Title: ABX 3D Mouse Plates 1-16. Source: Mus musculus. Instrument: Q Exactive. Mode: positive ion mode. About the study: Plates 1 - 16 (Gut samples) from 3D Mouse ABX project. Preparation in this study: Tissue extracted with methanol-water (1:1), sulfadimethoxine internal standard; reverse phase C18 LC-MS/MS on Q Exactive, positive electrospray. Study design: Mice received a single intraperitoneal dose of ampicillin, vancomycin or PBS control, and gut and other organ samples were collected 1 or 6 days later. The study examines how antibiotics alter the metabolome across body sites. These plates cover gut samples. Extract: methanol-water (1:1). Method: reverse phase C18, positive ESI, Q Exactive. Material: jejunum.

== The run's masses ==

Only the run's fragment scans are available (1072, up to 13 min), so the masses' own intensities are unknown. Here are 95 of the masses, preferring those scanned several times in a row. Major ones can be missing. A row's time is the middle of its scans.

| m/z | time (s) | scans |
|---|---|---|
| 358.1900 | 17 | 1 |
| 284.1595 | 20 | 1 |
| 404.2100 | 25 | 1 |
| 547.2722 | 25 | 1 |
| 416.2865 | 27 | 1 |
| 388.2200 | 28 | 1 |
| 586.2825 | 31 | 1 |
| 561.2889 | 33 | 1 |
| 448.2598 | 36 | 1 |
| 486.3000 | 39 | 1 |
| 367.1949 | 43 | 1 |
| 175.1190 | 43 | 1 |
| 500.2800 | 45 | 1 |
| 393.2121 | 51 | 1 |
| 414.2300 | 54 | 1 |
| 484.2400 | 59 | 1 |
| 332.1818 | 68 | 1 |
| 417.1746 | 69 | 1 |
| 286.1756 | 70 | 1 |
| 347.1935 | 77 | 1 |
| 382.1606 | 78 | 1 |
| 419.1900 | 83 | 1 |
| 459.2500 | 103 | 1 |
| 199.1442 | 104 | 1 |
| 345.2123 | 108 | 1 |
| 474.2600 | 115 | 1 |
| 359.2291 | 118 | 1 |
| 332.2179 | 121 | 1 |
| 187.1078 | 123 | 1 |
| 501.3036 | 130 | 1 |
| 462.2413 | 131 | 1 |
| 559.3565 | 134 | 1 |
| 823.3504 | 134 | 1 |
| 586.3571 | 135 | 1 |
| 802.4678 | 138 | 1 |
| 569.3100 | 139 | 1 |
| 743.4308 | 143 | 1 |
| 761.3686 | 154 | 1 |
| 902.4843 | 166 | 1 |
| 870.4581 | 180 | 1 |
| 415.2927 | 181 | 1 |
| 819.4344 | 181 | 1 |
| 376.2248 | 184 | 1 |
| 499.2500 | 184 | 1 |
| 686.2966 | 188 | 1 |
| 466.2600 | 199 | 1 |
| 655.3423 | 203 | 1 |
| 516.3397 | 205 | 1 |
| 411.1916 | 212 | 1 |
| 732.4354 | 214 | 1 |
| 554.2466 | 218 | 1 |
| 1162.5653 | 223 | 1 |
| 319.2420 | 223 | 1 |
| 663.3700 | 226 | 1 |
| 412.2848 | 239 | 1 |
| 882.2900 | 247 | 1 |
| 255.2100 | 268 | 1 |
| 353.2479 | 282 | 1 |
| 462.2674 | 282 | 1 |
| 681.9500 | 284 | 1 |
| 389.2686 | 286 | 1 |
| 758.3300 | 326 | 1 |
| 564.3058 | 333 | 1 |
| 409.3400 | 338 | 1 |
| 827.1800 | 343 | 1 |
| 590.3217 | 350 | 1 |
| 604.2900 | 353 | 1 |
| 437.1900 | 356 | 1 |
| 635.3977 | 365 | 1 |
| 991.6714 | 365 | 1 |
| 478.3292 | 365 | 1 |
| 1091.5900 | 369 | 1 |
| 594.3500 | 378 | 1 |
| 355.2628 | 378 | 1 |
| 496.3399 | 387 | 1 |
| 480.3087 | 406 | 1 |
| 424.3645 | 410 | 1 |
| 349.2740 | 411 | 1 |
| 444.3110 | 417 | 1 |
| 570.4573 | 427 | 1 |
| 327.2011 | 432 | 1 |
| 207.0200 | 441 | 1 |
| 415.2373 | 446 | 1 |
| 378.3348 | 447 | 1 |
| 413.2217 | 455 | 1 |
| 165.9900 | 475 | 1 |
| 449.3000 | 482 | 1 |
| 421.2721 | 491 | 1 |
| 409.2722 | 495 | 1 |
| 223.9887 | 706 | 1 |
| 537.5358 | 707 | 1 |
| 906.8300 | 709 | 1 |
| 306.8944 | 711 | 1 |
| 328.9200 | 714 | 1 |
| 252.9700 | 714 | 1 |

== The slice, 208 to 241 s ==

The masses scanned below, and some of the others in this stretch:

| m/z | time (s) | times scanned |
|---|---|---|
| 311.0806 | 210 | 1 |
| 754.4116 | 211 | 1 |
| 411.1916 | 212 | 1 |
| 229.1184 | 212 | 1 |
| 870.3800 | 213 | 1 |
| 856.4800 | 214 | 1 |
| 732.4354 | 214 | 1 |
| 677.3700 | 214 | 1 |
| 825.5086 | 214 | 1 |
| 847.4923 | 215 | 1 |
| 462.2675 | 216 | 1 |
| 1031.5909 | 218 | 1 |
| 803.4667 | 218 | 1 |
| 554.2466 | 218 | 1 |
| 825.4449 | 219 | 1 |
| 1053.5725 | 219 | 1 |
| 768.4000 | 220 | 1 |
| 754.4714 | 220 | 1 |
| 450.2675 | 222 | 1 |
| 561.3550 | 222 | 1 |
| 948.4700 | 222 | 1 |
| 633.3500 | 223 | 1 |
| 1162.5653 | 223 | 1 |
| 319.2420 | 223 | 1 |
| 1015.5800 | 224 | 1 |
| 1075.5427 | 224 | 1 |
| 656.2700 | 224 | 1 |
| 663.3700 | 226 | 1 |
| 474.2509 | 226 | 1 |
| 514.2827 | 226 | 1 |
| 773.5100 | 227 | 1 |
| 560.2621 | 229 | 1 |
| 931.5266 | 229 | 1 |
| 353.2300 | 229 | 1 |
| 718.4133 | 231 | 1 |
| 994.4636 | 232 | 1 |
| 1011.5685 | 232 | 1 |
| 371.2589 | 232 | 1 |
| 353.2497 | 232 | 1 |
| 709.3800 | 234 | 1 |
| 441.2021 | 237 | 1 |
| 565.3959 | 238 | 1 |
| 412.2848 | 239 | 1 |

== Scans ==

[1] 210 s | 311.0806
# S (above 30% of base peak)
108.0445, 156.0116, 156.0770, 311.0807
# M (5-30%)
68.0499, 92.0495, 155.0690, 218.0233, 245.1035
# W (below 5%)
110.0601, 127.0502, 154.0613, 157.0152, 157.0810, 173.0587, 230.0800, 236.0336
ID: Fragment formulas: 245.1035 C12H13N4O2+, 218.0233 C6H8N3O4S+, 156.0770 C6H10N3O2+, 156.0116 C6H6NO2S+, 108.0445 C6H6NO+, 92.0495 C6H6N+. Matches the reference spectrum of Sulfadimethoxine. Formula C12H14N4O4S, ion [M+H]+, structure COc1cc(NS(=O)(=O)c2ccc(N)cc2)nc(OC)n1. The spectrum does not separate it from Sulfadoxine (COc1ncnc(NS(=O)(=O)c2ccc(N)cc2)c1OC). Compound class: Benzene and substituted derivatives.

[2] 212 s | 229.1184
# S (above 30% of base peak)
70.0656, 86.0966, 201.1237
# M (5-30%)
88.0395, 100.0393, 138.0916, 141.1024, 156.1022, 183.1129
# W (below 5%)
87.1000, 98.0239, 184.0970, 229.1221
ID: Assigned product ions: 201.1237 C9H17N2O3+, 156.1022 C8H14NO2+, 141.1024 C7H13N2O+, 88.0395 C3H6NO2+, 86.0966 C5H12N+, 70.0656 C4H8N+. Ion formula C10H17N2O4+; adduct and structure open. Estimated probability 1.00. Class: Carboxylic acids and derivatives.

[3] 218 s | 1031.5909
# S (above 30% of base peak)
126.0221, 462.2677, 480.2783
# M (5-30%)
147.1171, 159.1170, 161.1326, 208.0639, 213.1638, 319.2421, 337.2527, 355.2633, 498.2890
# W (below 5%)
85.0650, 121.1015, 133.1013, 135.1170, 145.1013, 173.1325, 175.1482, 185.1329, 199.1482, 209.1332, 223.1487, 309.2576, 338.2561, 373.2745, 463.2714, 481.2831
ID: Peaks explained: 480.2783 C26H42NO5S+, 462.2677 C26H40NO4S+, 126.0221 C2H8NO3S+. Ion formula C52H91N2O14S2+; adduct and structure open. Estimated probability 1.00. Class: Steroids and steroid derivatives.

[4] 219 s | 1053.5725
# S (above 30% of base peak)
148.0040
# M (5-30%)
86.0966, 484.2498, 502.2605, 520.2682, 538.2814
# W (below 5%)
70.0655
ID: Assigned product ions: 86.0966 C5H12N+, 70.0655 C4H8N+. Ion formula C52H90N2NaO14S2+; adduct and structure open. Estimated probability 1.00.
Chance of each structure for C26H45NO7S [2M+Na]+: taurohyocholic acid, CC(CCC(=O)NCCS(=O)(=O)O)C1CCC2C3C(O)C(O)C4CC(O)CCC4(C)C3CCC12C 13%; Taurocholic acid, CC(CCC(=O)NCCS(=O)(=O)O)C1CCC2C3C(O)CC4CC(O)CCC4(C)C3CC(O)C12C 7%; none of these 80%

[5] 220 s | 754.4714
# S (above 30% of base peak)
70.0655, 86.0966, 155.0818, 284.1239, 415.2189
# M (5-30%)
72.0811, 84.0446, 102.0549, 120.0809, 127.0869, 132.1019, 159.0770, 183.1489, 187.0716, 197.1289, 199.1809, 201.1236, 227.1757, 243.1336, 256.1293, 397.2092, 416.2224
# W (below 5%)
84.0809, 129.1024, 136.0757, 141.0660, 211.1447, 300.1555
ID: Peaks explained: 415.2189 C18H31N4O7+, 284.1239 C12H18N3O5+, 227.1757 C12H23N2O2+, 155.0818 C7H11N2O2+, 86.0966 C5H12N+, 70.0655 C4H8N+. C36H64N7O10+; most likely C36H63N7O10 as [M+H]+. No structure assigned. Estimated probability 0.93.

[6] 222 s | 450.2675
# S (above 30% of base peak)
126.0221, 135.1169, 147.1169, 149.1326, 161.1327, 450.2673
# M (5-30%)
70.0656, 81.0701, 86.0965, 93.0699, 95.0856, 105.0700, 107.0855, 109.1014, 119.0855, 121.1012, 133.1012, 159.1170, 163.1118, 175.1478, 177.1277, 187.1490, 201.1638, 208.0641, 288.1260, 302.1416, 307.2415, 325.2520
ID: Fragments: 161.1327 C12H17+, 147.1169 C11H15+. Ion formula C25H40NO4S+; adduct and structure open. Estimated probability 0.99. Class: Steroids and steroid derivatives.

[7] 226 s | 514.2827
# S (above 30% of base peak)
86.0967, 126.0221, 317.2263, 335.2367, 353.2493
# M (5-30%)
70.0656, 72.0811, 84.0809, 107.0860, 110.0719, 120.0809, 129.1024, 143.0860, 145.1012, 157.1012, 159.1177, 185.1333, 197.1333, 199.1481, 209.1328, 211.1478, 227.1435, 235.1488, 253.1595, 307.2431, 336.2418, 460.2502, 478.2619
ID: Assigned product ions: 335.2367 C24H31O+, 126.0221 C2H8NO3S+. C26H44NO7S+; most likely C26H43NO7S as [M+H]+. No structure assigned. Estimated probability 0.92.
Chance of each structure for C26H43NO7S [M+H]+: 7-oxo-taurodeoxycholate, CC(CCC(=O)NCCS(=O)(=O)O)C1CCC2C3C(=O)CC4CC(O)CCC4(C)C3CC(O)C12C 18%; CC(CCC(=O)NCCS(=O)(=O)O)C1CCC2C3C(=O)C(O)C4CC(O)CCC4(C)C3CCC12C (in silico) 4%; CC(CCC(=O)NCCS(=O)(=O)O)C1CC(O)C2=C3CCC4CC(O)CCC4(C)C3CC(O)C21C (in silico) 3%; none of these 75%

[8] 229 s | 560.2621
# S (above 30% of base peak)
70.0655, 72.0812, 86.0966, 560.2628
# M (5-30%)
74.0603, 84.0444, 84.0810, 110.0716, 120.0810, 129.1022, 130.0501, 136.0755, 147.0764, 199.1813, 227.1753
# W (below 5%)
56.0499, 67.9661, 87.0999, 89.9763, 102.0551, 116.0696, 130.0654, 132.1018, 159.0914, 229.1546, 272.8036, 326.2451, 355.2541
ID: By mass alone: 120.0810 C8H10N+, 86.0966 C5H12N+, 84.0810 C5H10N+, 72.0812 C4H10N+, 70.0655 C4H8N+. Commonly read as 120.0810 (phenylalanine immonium), 86.0966 (leucine or isoleucine immonium), 84.0810 (lysine or pipecolate immonium), though other structures fit.

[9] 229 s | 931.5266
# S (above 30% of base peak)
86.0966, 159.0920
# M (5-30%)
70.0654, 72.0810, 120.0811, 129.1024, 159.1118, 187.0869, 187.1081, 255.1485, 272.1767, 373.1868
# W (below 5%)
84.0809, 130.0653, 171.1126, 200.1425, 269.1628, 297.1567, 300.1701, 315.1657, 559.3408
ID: Peaks explained: 272.1767 C16H22N3O+, 159.0920 C10H11N2+, 86.0966 C5H12N+, 70.0654 C4H8N+. Ion formula C44H71N10O12+; adduct and structure open. Estimated probability 0.94.

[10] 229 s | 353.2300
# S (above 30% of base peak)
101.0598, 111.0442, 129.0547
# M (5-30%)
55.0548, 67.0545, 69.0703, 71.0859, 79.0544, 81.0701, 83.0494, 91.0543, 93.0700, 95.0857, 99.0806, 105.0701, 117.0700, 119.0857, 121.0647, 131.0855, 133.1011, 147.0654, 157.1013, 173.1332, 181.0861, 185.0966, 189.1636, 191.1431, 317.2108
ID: Fragments: 129.0547 C6H9O3+, 111.0442 C6H7O2+, 101.0598 C5H9O2+. [M+H]+ of C20H32O5; a weak lead is PGI2, CCCCCC(O)C=CC1C(O)CC2OC(=CCCCC(=O)O)CC21 or something close to it. Estimated probability 0.54.

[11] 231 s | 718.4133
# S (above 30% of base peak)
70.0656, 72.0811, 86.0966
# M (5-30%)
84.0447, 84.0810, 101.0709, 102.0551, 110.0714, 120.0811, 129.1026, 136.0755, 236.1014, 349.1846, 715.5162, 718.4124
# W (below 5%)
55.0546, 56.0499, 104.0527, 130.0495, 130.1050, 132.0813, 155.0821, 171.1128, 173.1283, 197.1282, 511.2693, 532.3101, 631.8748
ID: Ion formula C35H56N7O9+; adduct and structure open. This ion alone may not settle the call. Estimated probability 0.91.

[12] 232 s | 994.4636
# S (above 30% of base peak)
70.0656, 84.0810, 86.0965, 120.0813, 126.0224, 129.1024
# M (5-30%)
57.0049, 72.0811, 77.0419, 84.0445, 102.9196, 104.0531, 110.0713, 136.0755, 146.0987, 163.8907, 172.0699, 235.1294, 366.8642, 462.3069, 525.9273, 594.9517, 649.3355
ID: By mass alone: 120.0813 C8H10N+, 86.0965 C5H12N+, 84.0810 C5H10N+, 72.0811 C4H10N+, 70.0656 C4H8N+. Commonly read as 120.0813 (phenylalanine immonium), 86.0965 (leucine or isoleucine immonium), 84.0810 (lysine or pipecolate immonium), though other structures fit.

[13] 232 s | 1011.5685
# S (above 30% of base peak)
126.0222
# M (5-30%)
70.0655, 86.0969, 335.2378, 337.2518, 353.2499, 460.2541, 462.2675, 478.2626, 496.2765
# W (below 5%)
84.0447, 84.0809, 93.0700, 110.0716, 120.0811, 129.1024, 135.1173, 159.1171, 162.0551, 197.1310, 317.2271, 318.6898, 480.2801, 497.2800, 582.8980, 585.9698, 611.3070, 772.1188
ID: By mass alone: 86.0969 C5H12N+, 70.0655 C4H8N+. Commonly read as 86.0969 (leucine or isoleucine immonium), 70.0655 (proline immonium), though other structures fit.

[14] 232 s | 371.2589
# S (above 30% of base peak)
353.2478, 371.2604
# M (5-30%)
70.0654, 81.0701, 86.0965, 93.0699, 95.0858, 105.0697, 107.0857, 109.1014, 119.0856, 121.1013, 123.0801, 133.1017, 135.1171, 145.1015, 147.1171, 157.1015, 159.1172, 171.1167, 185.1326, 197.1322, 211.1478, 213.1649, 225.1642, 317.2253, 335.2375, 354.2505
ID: Assigned ions: 353.2478 C24H33O2+, 335.2375 C24H31O+. Ion formula C24H35O3+; adduct and structure open. Estimated probability 1.00. Class: Steroids and steroid derivatives.

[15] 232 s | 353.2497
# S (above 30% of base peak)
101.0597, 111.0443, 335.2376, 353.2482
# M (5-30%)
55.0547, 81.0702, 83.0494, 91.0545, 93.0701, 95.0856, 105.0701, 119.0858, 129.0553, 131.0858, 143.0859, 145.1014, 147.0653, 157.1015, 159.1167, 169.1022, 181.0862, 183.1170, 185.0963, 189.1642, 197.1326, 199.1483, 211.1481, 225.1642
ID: Fragment formulas: 335.2376 C24H31O+, 111.0443 C6H7O2+, 101.0597 C5H9O2+. Best ion formula, uncertain: C24H33O2+. Estimated probability 0.66.

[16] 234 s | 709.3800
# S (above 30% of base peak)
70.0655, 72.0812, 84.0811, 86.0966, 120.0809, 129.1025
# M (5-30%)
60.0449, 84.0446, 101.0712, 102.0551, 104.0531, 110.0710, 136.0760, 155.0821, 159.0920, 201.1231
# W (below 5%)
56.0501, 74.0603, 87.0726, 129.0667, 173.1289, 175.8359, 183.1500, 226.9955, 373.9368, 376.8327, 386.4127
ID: By mass alone: 120.0809 C8H10N+, 86.0966 C5H12N+, 84.0811 C5H10N+, 72.0812 C4H10N+, 70.0655 C4H8N+. Commonly read as 120.0809 (phenylalanine immonium), 86.0966 (leucine or isoleucine immonium), 84.0811 (lysine or pipecolate immonium), though other structures fit.

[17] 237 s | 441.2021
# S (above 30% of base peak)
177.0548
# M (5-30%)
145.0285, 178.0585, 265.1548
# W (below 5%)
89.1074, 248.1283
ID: The precursor loses C10H8O3 (a feruloyl unit) to 265.1548. Marker ions: 177.0548 feruloyl acylium. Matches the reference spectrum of Diferuloyl putrescine. Formula C24H28N2O6, ion [M+H]+, structure COc1cc(C=CC(=O)NCCCCNC(=O)C=Cc2ccc(O)c(OC)c2)ccc1O. Isomers are not excluded. (Benzenoids > Phenols)

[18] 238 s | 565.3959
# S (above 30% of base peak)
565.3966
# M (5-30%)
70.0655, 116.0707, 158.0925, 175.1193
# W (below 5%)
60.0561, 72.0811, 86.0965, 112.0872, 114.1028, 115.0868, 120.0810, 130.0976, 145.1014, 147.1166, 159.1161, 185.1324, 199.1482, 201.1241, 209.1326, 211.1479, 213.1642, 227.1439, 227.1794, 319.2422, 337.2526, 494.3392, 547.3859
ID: Assigned product ions: 175.1193 C6H15N4O2+, 158.0925 C6H12N3O2+. [M+H]+ of Arg-CA (C30H52N4O6); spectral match. CC(CCC(=O)NC(CCCN=C(N)N)C(=O)O)C1CCC2C3C(O)CC4CC(O)CCC4(C)C3CC(O)C12C

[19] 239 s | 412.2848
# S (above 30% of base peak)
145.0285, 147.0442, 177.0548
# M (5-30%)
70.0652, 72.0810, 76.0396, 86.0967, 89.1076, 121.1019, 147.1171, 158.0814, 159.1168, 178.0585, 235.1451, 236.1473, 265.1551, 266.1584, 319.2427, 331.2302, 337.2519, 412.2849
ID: Mass differences fit C2H5NO2 to 337.2519. Assigned ions: 177.0548 C10H9O3+, 147.0442 C9H7O2+. Best ion formula, uncertain: C26H38NO3+. Estimated probability 0.52.

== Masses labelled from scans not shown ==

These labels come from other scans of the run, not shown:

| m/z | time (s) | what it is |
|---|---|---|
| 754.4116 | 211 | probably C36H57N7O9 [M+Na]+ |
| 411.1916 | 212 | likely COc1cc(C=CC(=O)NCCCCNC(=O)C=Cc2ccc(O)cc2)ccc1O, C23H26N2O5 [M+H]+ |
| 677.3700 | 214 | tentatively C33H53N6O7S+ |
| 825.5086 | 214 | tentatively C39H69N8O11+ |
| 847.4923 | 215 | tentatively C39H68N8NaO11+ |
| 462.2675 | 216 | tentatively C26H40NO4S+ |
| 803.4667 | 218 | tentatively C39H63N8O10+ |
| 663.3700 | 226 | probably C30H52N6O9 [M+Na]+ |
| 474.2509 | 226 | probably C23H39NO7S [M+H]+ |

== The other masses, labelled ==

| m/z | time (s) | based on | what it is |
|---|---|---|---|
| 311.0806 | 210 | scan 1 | putatively Sulfadimethoxine or an isomer, C12H14N4O4S [M+H]+, often an added standard |
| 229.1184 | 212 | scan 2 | C10H17N2O4+ |
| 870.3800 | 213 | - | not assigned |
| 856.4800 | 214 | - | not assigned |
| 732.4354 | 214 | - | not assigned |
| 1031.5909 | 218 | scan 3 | C52H91N2O14S2+ |
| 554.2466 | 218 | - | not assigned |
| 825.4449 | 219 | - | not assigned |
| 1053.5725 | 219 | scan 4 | C52H90N2NaO14S2+ |
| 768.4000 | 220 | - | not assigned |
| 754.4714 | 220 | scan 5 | probably C36H63N7O10 [M+H]+ |
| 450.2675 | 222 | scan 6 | C25H40NO4S+ |
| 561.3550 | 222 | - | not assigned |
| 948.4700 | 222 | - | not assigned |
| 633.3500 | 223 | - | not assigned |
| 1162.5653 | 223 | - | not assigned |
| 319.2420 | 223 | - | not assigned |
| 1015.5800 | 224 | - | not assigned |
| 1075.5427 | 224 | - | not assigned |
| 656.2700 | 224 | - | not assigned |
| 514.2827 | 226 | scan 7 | probably C26H43NO7S [M+H]+ |
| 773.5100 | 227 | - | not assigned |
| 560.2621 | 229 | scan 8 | not assigned |
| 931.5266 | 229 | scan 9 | C44H71N10O12+ |
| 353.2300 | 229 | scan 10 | tentatively PGI2 or an isomer, C20H32O5 [M+H]+ |
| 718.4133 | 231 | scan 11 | probably C35H56N7O9+ |
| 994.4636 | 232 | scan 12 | not assigned |
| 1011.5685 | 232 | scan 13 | not assigned |
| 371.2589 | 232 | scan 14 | C24H35O3+ |
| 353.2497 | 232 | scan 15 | tentatively C24H33O2+ |
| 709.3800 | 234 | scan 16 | not assigned |
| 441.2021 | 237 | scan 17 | putatively Diferuloyl putrescine, C24H28N2O6 [M+H]+ |
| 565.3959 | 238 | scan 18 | putatively Arg-CA, C30H52N4O6 [M+H]+ |
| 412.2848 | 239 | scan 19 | tentatively C26H38NO3+ |